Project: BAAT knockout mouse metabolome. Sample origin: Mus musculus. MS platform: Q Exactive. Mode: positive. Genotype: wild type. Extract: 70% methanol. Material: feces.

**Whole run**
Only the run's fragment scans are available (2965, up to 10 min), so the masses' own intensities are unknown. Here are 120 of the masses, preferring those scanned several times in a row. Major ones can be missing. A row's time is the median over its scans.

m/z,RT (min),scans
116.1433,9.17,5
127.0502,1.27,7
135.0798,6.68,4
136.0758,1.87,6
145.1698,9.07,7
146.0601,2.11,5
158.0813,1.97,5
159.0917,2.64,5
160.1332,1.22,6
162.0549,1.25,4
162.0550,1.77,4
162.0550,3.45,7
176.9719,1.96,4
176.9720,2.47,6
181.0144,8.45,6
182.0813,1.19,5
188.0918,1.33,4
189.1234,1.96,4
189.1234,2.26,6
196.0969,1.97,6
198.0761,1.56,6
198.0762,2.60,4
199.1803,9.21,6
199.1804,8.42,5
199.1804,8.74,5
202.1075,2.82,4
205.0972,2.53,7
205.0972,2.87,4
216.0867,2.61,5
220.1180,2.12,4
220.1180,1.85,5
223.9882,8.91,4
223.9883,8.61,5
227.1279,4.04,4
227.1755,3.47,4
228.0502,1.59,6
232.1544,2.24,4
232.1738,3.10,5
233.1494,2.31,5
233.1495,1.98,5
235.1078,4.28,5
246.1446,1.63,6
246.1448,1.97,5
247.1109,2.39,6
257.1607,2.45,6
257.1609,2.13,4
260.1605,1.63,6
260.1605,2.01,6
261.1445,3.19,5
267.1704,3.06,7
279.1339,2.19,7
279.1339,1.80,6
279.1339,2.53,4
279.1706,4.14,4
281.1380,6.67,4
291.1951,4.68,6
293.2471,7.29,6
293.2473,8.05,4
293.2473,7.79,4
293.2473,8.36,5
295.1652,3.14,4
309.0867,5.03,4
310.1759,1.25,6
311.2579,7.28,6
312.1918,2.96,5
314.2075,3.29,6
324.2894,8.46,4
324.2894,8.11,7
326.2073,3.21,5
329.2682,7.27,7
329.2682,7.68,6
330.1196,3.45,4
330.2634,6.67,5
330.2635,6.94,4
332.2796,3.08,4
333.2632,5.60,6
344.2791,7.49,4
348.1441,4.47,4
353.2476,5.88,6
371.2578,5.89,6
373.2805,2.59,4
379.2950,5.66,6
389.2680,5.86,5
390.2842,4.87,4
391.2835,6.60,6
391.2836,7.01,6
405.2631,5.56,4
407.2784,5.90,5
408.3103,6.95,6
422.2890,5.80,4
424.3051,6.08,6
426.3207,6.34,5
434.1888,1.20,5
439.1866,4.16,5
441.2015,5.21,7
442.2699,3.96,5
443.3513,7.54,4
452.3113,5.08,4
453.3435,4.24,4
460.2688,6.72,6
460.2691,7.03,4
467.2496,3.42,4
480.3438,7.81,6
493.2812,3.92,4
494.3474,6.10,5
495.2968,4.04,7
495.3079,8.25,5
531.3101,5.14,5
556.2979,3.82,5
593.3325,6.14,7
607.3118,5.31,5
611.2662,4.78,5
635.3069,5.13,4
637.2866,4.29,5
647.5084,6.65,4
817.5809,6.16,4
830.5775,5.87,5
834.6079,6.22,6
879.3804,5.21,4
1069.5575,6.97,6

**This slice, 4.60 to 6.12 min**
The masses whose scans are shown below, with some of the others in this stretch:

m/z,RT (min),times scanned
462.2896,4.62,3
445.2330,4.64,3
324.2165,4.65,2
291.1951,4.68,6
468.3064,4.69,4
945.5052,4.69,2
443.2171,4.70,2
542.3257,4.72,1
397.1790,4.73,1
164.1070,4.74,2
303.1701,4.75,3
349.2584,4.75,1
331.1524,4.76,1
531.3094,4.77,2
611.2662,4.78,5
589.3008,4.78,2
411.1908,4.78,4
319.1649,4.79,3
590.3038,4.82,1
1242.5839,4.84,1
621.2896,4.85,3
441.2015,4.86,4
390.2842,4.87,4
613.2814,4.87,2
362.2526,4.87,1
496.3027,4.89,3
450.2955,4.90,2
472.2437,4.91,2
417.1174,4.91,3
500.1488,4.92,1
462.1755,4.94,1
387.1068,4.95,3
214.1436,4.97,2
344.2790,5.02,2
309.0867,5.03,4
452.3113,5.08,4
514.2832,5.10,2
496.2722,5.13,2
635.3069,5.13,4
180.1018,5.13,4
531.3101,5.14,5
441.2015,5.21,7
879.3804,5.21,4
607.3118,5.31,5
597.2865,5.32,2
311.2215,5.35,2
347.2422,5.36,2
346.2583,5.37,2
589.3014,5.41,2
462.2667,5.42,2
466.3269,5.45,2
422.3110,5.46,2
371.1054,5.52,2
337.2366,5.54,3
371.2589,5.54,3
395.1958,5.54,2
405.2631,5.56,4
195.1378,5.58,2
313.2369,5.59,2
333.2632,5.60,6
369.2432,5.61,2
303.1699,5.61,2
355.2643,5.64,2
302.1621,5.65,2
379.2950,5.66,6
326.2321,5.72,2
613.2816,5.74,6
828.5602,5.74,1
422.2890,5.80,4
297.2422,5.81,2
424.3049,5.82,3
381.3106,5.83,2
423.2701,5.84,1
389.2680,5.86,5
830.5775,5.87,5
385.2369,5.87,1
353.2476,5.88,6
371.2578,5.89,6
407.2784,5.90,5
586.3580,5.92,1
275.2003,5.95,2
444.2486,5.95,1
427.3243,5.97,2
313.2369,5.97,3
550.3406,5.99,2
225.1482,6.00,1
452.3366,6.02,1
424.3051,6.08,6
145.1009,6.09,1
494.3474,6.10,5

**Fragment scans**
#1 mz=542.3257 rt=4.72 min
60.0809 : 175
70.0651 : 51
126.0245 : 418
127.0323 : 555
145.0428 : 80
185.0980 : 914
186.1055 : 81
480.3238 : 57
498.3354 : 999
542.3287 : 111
Precursor loses CO2 to 498.3354. Fragments with one fitting formula: 70.0651 C4H8N+, 60.0809 C3H10N+.

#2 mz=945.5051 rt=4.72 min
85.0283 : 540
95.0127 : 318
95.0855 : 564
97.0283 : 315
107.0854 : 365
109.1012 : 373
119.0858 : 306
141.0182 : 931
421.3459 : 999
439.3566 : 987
C47H77O19+; most likely C47H76O19 as [M+H]+. No structure assigned.
Fragment ions: 85.0283: C4H5O2+; 95.0127: C5H3O2+; 95.0855: C7H11+; 97.0283: C5H5O2+; 107.0854: C8H11+; 109.1012: C8H13+; 119.0858: C9H11+; 141.0182: C6H5O4+; 421.3459: C30H45O+; 439.3566: C30H47O2+
Ranked candidates for C47H76O19 [M+H]+: Kudzusaponin SA2, CC1(C)CC2C3=CCC4C5(C)CCC(OC6OC(C(=O)O)C(O)C(O)C6OC6OC(CO)C(O)C(O)C6O)C(C)(CO)C5CCC4(C)C3(C)CCC2(C)C(OC2OCC(O)C(O)C2O)C1O (0.15); none of these (0.85)

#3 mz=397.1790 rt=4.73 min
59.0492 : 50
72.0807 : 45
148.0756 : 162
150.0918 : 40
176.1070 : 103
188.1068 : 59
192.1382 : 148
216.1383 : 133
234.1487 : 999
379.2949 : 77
Best ion formula, uncertain: C19H29N2O5S+.
Fragment ions: 59.0492: C3H7O+; 72.0807: C4H10N+; 148.0756: C9H10NO+; 150.0918: C9H12NO+; 176.1070: C11H14NO+; 188.1068: C12H14NO+; 192.1382: C12H18NO+; 216.1383: C14H18NO+; 234.1487: C14H20NO2+

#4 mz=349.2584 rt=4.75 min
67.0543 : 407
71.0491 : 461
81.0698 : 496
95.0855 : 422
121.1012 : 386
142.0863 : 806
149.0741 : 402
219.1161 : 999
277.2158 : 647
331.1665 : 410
C18H37O6+; most likely C18H36O6 as [M+H]+. No structure assigned. Class: Fatty Acyls.
Fragment ions: 67.0543: C5H7+; 71.0491: C4H7O+; 81.0698: C6H9+; 95.0855: C7H11+; 121.1012: C9H13+; 277.2158: C18H29O2+
Ranked candidates for C18H36O6 [M+H]+: 9,10,12,13-Tetrahydroxyoctadecanoic acid, CCCCCC(O)C(O)CC(O)C(O)CCCCCCCC(=O)O (0.18); O=C(O)CCCCCCCC(O)CCC(O)C(O)CCCCCO (in silico) (0.05); none of these (0.77)

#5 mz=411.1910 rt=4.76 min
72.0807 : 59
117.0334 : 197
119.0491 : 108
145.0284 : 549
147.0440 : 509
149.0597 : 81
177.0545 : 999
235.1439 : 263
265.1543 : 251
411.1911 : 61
Likely COc1cc(C=CC(=O)NCCCCNC(=O)C=Cc2ccc(O)cc2)ccc1O (C23H26N2O5, [M+H]+). Class: Cinnamic acids and derivatives.
Fragment ions: 72.0807: C4H10N+; 117.0334: C8H5O+; 119.0491: C8H7O+ (*C=Cc1ccc(O)cc1); 145.0284: C9H5O2+; 147.0440: C9H7O2+ coumaroyl acylium; 149.0597: C9H9O2+; 177.0545: C10H9O3+ feruloyl acylium; 235.1439: C13H19N2O2+ (*NCCCCNC(=O)C=Cc1ccc(O)cc1); 265.1543: C14H21N2O3+; 411.1911: C23H27N2O5+ precursor
Ranked candidates for C23H26N2O5 [M+H]+: COc1cc(C=CC(=O)NCCCCNC(=O)C=Cc2ccc(O)cc2)ccc1O (0.73); Coumaroyl feruloylputrescine, COc1cc(C=CC(=O)N(CCCCN)C(=O)C=Cc2ccc(O)cc2)ccc1O (0.04); none of these (0.23)

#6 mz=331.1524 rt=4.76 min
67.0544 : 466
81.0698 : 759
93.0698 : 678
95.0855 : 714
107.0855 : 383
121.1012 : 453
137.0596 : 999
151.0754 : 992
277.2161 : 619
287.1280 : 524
Fragments with one fitting formula: 121.1012 C9H13+, 107.0855 C8H11+, 95.0855 C7H11+, 93.0698 C7H9+, 81.0698 C6H9+, 67.0544 C5H7+.

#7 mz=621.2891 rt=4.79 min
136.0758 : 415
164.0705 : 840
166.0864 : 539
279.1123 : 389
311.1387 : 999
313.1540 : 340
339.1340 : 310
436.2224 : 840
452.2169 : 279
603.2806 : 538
C33H41N4O8+; most likely C33H40N4O8 as [M+H]+. No structure assigned.
Fragment ions: 136.0758: C8H10NO+; 164.0705: C9H10NO2+; 166.0864: C9H12NO2+; 279.1123: C17H15N2O2+; 311.1387: C18H19N2O3+; 313.1540: C18H21N2O3+; 339.1340: C19H19N2O4+; 436.2224: C25H30N3O4+; 452.2169: C25H30N3O5+; 603.2806: C33H39N4O7+

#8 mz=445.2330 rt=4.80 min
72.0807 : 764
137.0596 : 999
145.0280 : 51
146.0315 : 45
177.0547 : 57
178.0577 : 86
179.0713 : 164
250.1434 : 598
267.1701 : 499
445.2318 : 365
[M+H]+ of C24H32N2O6; best candidate, uncertain: JBIR-94, COc1cc(CCC(=O)NCCCCNC(=O)CCc2ccc(O)c(OC)c2)ccc1O. Class: Phenols.
Fragment ions: 72.0807: C4H10N+; 137.0596: C8H9O2+; 145.0280: C9H5O2+; 177.0547: C10H9O3+; 250.1434: C14H20NO3+; 267.1701: C14H23N2O3+; 445.2318: C24H33N2O6+ precursor
Ranked candidates for C24H32N2O6 [M+H]+: JBIR-94, COc1cc(CCC(=O)NCCCCNC(=O)CCc2ccc(O)c(OC)c2)ccc1O (0.67); none of these (0.33)

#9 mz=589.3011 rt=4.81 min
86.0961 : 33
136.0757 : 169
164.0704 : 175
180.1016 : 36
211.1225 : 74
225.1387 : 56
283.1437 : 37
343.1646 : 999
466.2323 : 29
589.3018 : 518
[M+H]+ of C33H40N4O6; best candidate, uncertain: C=CC1=C(C)C(CC2=NC(=Cc3[nH]c(CC4NC(=O)C(C)=C4CC)c(C)c3CCC(=O)O)C(CCC(=O)O)=C2C)NC1=O. Class: Tetrapyrroles and derivatives.
Fragment ions: 136.0757: C8H10NO+; 164.0704: C9H10NO2+; 211.1225: C14H15N2+; 225.1387: C15H17N2+; 343.1646: C19H23N2O4+; 589.3018: C33H41N4O6+ precursor
Ranked candidates for C33H40N4O6 [M+H]+: C=CC1=C(C)C(CC2=NC(=Cc3[nH]c(CC4NC(=O)C(C)=C4CC)c(C)c3CCC(=O)O)C(CCC(=O)O)=C2C)NC1=O (0.64); none of these (0.36)

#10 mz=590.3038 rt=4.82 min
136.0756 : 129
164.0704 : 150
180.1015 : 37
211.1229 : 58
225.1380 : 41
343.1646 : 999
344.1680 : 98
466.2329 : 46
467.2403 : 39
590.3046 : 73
[M+H]+ of C33H40N4O6; best candidate, uncertain: C=CC1=C(C)C(CC2=NC(=Cc3[nH]c(CC4NC(=O)C(C)=C4CC)c(C)c3CCC(=O)O)C(CCC(=O)O)=C2C)NC1=O. Class: Tetrapyrroles and derivatives. The selected precursor is its M+1 isotope peak.

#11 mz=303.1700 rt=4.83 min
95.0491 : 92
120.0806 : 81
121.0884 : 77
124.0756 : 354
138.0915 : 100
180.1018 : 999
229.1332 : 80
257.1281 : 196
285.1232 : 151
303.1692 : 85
Best ion formula, uncertain: C17H23N2O3+.
Fragment ions: 95.0491: C6H7O+; 120.0806: C8H10N+; 124.0756: C7H10NO+; 138.0915: C8H12NO+; 180.1018: C10H14NO2+; 229.1332: C14H17N2O+; 257.1281: C15H17N2O2+; 303.1692: C17H23N2O3+ precursor

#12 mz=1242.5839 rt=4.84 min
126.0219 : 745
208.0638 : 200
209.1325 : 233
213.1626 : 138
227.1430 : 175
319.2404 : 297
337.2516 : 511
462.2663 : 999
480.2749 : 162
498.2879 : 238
Not annotated.

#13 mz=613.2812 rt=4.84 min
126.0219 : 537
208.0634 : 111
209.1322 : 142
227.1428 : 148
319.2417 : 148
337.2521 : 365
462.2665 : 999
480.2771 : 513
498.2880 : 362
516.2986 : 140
Composition C26H49N2O10S2+; not identified further.

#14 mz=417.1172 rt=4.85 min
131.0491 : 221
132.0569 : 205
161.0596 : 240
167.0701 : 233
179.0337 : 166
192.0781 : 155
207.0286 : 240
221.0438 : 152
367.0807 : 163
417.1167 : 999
[M+H]+ of C21H20O9; a weak lead is Cleomiscosin C, COc1cc(C2Oc3c(OC)cc4ccc(=O)oc4c3OC2CO)cc(OC)c1O or something close to it. Class: Coumarinolignans.
Fragment ions: 131.0491: C9H7O+; 132.0569: C9H8O+•; 161.0596: C10H9O2+; 167.0701: C9H11O3+; 179.0337: C9H7O4+; 192.0781: C11H12O3+•; 207.0286: C10H7O5+; 221.0438: C11H9O5+; 367.0807: C20H15O7+; 417.1167: C21H21O9+ precursor
Ranked candidates for C21H20O9 [M+H]+: Cleomiscosin C, COc1cc(C2Oc3c(OC)cc4ccc(=O)oc4c3OC2CO)cc(OC)c1O (0.15); Clemiscosin D, COc1cc(C2Oc3c(c(OC)cc4ccc(=O)oc34)OC2CO)cc(OC)c1O (0.06); Aleuritin, COc1cc(C2Oc3c(OC)cc4oc(=O)ccc4c3OC2CO)cc(OC)c1O (0.04); none of these (0.75)

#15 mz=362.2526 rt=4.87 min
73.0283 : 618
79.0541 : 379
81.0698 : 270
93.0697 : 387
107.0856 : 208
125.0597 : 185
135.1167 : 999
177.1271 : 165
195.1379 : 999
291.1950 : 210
C18H36NO6+; most likely C18H32O6 as [M+NH4]+. No structure assigned.
Fragment ions: 73.0283: C3H5O2+; 79.0541: C6H7+; 81.0698: C6H9+; 93.0697: C7H9+; 107.0856: C8H11+; 125.0597: C7H9O2+; 135.1167: C10H15+; 177.1271: C12H17O+; 195.1379: C12H19O2+; 291.1950: C18H27O3+

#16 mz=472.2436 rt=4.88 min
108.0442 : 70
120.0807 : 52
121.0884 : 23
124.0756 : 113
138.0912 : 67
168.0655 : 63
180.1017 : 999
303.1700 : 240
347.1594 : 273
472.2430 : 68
Best ion formula, uncertain: C25H34N3O6+. Another ion of the same compound would help confirm this.
Fragment ions: 108.0442: C6H6NO+; 120.0807: C8H10N+; 124.0756: C7H10NO+; 138.0912: C8H12NO+; 168.0655: C8H10NO3+; 180.1017: C10H14NO2+; 303.1700: C17H23N2O3+; 347.1594: C18H23N2O5+; 472.2430: C25H34N3O6+ precursor

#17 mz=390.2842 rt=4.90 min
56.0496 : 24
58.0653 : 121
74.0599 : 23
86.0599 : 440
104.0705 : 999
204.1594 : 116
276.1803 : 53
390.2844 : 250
Best ion formula, uncertain: C20H40NO6+. This scan alone may not settle the call.
Fragment ions: 58.0653: C3H8N+; 86.0599: C4H8NO+; 104.0705: C4H10NO2+; 204.1594: C10H22NO3+; 276.1803: C13H26NO5+; 390.2844: C20H40NO6+ precursor

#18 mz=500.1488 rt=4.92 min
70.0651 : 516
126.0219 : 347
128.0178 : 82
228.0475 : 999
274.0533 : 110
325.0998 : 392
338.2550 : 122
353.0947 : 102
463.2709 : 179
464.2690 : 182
Fragments with one fitting formula: 70.0651 C4H8N+.

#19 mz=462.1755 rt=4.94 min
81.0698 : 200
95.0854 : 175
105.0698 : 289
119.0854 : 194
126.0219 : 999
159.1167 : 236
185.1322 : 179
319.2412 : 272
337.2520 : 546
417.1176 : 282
C23H28NO9+; most likely C23H24O9 as [M+NH4]+. No structure assigned. This scan alone may not settle the call.
Fragment ions: 81.0698: C6H9+; 95.0854: C7H11+; 105.0698: C8H9+; 119.0854: C9H11+; 159.1167: C12H15+; 185.1322: C14H17+; 417.1176: C21H21O9+
Ranked candidates for C23H24O9 [M+NH4]+: CCOc1c(OC)cc(C2Oc3c(OC)cc4ccc(=O)oc4c3OC2CO)cc1OC (in silico) (0.13); none of these (0.87)

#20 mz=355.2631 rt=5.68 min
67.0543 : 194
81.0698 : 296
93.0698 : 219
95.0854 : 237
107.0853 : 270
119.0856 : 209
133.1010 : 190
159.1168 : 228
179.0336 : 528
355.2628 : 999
Composition C24H35O2+; not identified further. Class: Steroids and steroid derivatives.
Fragment ions: 67.0543: C5H7+; 81.0698: C6H9+; 93.0698: C7H9+; 95.0854: C7H11+; 107.0853: C8H11+; 119.0856: C9H11+; 133.1010: C10H13+; 159.1168: C12H15+; 355.2628: C24H35O2+ precursor

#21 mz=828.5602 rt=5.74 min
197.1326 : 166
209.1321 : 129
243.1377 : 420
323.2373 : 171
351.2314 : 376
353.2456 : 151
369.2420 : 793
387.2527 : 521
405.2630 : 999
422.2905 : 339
No annotation.

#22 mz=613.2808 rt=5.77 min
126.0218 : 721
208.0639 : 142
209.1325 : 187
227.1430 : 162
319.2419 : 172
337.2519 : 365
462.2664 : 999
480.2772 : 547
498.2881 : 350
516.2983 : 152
[M+NH4]+ of C26H45NO10S2; a weak lead is 3-Sulfocholyltaurine, CC(CCC(=O)NCCS(=O)(=O)O)C1CCC2C3C(O)CC4CC(OS(=O)(=O)O)CCC4(C)C3CC(O)C12C or something close to it. Class: Steroids and steroid derivatives.
Fragment ions: 126.0218: C2H8NO3S+; 208.0639: C7H14NO4S+; 227.1430: C16H19O+; 516.2983: C26H46NO7S+
Ranked candidates for C26H45NO10S2 [M+NH4]+: 3-Sulfocholyltaurine, CC(CCC(=O)NCCS(=O)(=O)O)C1CCC2C3C(O)CC4CC(OS(=O)(=O)O)CCC4(C)C3CC(O)C12C (0.26); CC(CCC(=O)NCCS(=O)(=O)O)C1CCC2C3C(OS(=O)(=O)O)CC4CC(O)CCC4(C)C3CC(O)C12C (0.16); none of these (0.58)

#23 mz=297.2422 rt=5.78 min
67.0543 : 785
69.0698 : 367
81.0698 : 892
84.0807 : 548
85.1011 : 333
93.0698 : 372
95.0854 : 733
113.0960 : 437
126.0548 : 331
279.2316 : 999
Precursor loses H2O to 279.2316. Fragments with one fitting formula: 113.0960 C7H13O+, 95.0854 C7H11+, 93.0698 C7H9+, 85.1011 C6H13+, 84.0807 C5H10N+, 81.0698 C6H9+, 69.0698 C5H9+, 67.0543 C5H7+.

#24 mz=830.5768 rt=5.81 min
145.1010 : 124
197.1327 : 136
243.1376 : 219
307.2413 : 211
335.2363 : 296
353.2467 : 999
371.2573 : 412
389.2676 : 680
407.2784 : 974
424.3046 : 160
[2M+NH4]+ of C24H38O5; best candidate, uncertain: 3-alpha-7-beta-12-keto, CC(CCC(=O)O)C1CCC2C3C(O)CC4CC(O)CCC4(C)C3CC(=O)C12C. Class: Steroids and steroid derivatives. Another ion of the same compound would help confirm this.
Fragment ions: 145.1010: C11H13+; 197.1327: C15H17+; 243.1376: C16H19O2+; 307.2413: C23H31+; 335.2363: C24H31O+; 353.2467: C24H33O2+; 371.2573: C24H35O3+; 389.2676: C24H37O4+; 407.2784: C24H39O5+; 424.3046: C24H42NO5+

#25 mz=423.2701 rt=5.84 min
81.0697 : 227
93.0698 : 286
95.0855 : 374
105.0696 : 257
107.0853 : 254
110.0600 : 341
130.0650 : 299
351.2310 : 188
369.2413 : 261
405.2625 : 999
Best ion formula, uncertain: C19H39N2O8+. Another ion of the same compound would help confirm this.
Fragment ions: 81.0697: C6H9+; 93.0698: C7H9+; 95.0855: C7H11+; 105.0696: C8H9+; 107.0853: C8H11+; 110.0600: C6H8NO+; 130.0650: C9H8N+

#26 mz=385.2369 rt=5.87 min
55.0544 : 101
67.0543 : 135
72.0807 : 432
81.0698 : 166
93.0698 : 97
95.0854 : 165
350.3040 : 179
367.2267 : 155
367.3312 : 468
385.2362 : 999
Composition C24H33O4+; not identified further. This scan alone may not settle the call.
Fragment ions: 55.0544: C4H7+; 67.0543: C5H7+; 81.0698: C6H9+; 93.0698: C7H9+; 95.0854: C7H11+; 367.2267: C24H31O3+; 385.2362: C24H33O4+ precursor

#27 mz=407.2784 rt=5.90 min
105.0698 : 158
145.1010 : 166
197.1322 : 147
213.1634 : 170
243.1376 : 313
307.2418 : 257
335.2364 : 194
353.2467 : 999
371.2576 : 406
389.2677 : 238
Appears at about the same time as scan 24, and together they fit one molecule, C24H38O5, as [2M+NH4]+ there and [M+H]+ here. 3-alpha-7-beta-12-keto, C24H38O5, [M+H]+, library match (level 2). SMILES CC(CCC(=O)O)C1CCC2C3C(O)CC4CC(O)CCC4(C)C3CC(=O)C12C.
Fragment ions: 105.0698: C8H9+; 145.1010: C11H13+; 197.1322: C15H17+; 213.1634: C16H21+; 307.2418: C23H31+; 335.2364: C24H31O+; 353.2467: C24H33O2+; 371.2576: C24H35O3+; 389.2677: C24H37O4+

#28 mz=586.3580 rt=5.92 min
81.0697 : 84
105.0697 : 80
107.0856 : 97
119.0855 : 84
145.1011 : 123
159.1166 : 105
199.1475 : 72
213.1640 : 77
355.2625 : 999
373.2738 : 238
Composition C30H52NO10+; not identified further. Much of the strong signal is not assigned to this ion.

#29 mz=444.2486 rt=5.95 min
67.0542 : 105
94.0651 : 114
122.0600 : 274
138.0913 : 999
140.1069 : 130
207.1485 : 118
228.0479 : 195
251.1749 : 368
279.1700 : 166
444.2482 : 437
Candidate ion formulas, none certain: C24H34N3O5+ 0.62. If right, neutral C24H33N3O5, [M+H]+. Under C24H34N3O5+: peaks explained: 279.1700 C15H23N2O3+, 251.1749 C14H23N2O2+, 207.1485 C12H19N2O+, 140.1069 C8H14NO+, 138.0913 C8H12NO+, 122.0600 C7H8NO+, 94.0651 C6H8N+, 67.0542 C5H7+.

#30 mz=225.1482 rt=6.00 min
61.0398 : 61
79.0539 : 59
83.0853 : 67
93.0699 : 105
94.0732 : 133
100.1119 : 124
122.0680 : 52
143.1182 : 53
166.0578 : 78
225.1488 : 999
C13H21O3+; most likely C13H20O3 as [M+H]+. No structure assigned.

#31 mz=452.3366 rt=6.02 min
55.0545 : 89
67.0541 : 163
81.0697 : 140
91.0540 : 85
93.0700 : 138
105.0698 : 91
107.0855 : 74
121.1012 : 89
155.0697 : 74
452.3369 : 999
Best ion formula, uncertain: C26H46NO5+.
Fragment ions: 55.0545: C4H7+; 67.0541: C5H7+; 81.0697: C6H9+; 91.0540: C7H7+; 93.0700: C7H9+; 105.0698: C8H9+; 107.0855: C8H11+; 121.1012: C9H13+; 155.0697: C8H11O3+; 452.3369: C26H46NO5+ precursor

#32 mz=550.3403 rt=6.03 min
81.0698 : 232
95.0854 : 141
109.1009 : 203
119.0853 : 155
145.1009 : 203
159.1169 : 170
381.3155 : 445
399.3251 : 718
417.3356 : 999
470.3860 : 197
Composition C27H52NO8S+; not identified further.

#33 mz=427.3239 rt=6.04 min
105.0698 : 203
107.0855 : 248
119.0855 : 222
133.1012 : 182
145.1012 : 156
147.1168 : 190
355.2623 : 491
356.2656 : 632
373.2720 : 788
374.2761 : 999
Composition C24H44NO5+; not identified further. Class: Steroids and steroid derivatives. The selected precursor is its M+1 isotope peak.

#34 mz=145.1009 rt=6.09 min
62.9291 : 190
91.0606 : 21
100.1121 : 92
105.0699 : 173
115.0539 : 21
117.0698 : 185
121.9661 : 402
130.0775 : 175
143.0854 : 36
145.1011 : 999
Composition C11H13+; not identified further. May be an in-source fragment.

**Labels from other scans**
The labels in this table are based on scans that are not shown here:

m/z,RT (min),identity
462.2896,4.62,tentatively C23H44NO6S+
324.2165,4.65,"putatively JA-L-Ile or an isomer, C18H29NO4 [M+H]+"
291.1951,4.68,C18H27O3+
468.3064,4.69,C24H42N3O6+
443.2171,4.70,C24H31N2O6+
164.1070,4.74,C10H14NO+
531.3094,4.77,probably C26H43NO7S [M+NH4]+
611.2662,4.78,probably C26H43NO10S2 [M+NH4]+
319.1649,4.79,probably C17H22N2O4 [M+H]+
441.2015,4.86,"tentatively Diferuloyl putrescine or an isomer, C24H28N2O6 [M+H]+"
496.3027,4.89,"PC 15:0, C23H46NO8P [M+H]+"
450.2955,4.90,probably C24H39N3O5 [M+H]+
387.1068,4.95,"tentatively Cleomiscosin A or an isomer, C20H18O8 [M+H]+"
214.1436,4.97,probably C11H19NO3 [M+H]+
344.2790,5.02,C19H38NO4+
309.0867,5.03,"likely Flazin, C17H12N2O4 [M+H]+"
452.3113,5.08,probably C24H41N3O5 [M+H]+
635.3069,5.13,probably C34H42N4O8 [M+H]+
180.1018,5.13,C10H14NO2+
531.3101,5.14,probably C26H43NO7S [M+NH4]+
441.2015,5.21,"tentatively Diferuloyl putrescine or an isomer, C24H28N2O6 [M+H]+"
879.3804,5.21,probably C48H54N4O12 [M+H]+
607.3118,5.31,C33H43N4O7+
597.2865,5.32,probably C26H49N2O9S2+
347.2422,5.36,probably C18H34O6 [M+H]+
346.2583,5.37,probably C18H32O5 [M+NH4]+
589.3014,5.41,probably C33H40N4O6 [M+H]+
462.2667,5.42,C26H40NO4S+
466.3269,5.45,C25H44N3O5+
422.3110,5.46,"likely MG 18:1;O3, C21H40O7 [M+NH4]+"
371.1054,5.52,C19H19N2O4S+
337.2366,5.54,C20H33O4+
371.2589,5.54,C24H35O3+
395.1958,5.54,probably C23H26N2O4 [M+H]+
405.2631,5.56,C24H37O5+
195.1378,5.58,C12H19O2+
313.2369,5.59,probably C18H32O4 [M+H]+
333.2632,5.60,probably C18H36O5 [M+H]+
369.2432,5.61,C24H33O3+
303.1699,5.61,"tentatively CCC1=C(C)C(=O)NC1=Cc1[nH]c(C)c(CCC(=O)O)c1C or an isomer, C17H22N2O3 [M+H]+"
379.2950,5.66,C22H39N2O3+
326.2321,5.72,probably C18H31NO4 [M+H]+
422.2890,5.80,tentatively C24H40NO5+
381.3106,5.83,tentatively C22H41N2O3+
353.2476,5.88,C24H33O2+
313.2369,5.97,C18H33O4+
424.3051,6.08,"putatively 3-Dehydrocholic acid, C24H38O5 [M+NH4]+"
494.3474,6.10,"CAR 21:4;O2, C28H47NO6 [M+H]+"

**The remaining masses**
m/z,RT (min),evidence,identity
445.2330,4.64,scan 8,"tentatively JBIR-94, C24H32N2O6 [M+H]+"
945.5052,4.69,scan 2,probably C47H76O19 [M+H]+
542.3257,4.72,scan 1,unlabelled
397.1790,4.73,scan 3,tentatively C19H29N2O5S+
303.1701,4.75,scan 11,tentatively C17H23N2O3+
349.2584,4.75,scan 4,probably C18H36O6 [M+H]+
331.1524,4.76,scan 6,unlabelled
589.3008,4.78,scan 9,"tentatively C=CC1=C(C)C(CC2=NC(=Cc3[nH]c(CC4NC(=O)C(C)=C4CC)c(C)c3CCC(=O)O)C(CCC(=O)O)=C2C)NC1=O, C33H40N4O6 [M+H]+"
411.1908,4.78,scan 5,"likely COc1cc(C=CC(=O)NCCCCNC(=O)C=Cc2ccc(O)cc2)ccc1O, C23H26N2O5 [M+H]+"
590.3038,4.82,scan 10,perhaps an isotope peak of C33H41N4O6+
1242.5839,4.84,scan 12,unlabelled
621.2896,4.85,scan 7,probably C33H40N4O8 [M+H]+
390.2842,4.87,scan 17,tentatively C20H40NO6+
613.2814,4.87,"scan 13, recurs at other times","probably C26H49N2O10S2+ (perhaps background, or a peak's tail)"
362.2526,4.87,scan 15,probably C18H32O6 [M+NH4]+
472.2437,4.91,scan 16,tentatively C25H34N3O6+
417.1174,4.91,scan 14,"tentatively Cleomiscosin C or an isomer, C21H20O9 [M+H]+"
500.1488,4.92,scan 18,unlabelled
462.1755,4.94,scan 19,probably C23H24O9 [M+NH4]+
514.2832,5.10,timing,probably [M+H]+ of the molecule that gives 531.3101 (C26H43NO7S)
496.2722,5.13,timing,probably [M+H-H2O]+ of the molecule that gives 531.3101 (C26H43NO7S)
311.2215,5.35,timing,probably [M+H-2H2O]+ of the molecule that gives 347.2422 (C18H34O6)
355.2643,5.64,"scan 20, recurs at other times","C24H35O2+ (perhaps background, or a peak's tail)"
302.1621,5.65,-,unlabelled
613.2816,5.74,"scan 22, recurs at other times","tentatively 3-Sulfocholyltaurine or an isomer, C26H45NO10S2 [M+NH4]+ (perhaps background, or a peak's tail)"
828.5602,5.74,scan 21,unlabelled
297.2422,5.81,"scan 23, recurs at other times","unlabelled (perhaps background, or a peak's tail)"
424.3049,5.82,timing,probably [M+NH4]+ of the molecule that gives 407.2784 (putatively 3-alpha-7-beta-12-keto)
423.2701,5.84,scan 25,tentatively C19H39N2O8+
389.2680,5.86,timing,probably [M+H-H2O]+ of the molecule that gives 407.2784 (putatively 3-alpha-7-beta-12-keto)
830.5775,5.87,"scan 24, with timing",probably [2M+NH4]+ of the molecule that gives 407.2784 (putatively 3-alpha-7-beta-12-keto)
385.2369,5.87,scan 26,probably C24H33O4+
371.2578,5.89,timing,probably [M+H-2H2O]+ of the molecule that gives 407.2784 (putatively 3-alpha-7-beta-12-keto)
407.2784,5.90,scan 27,"putatively 3-alpha-7-beta-12-keto, C24H38O5 [M+H]+"
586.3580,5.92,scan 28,probably C30H52NO10+ (the spectrum may be mixed)
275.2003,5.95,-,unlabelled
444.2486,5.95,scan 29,unlabelled
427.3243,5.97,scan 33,perhaps an isotope peak of C24H44NO5+
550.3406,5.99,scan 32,probably C27H52NO8S+
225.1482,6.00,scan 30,probably C13H20O3 [M+H]+
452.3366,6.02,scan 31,tentatively C26H46NO5+
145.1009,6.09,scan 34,probably C11H13+

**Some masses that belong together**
- At 5.14 min, 3 masses probably come from one molecule, C26H43NO7S: 531.3101 [M+NH4]+, 514.2832 [M+H]+ and 496.2722 [M+H-H2O]+.
- At 5.36 min, 2 masses probably come from one molecule, C18H34O6: 347.2422 [M+H]+ and 311.2215 [M+H-2H2O]+.
- At 5.90 min, 5 masses probably come from one molecule, putatively 3-alpha-7-beta-12-keto (C24H38O5): 407.2784 [M+H]+, 424.3049 [M+NH4]+, 389.2680 [M+H-H2O]+, 371.2578 [M+H-2H2O]+ and 830.5775 [2M+NH4]+.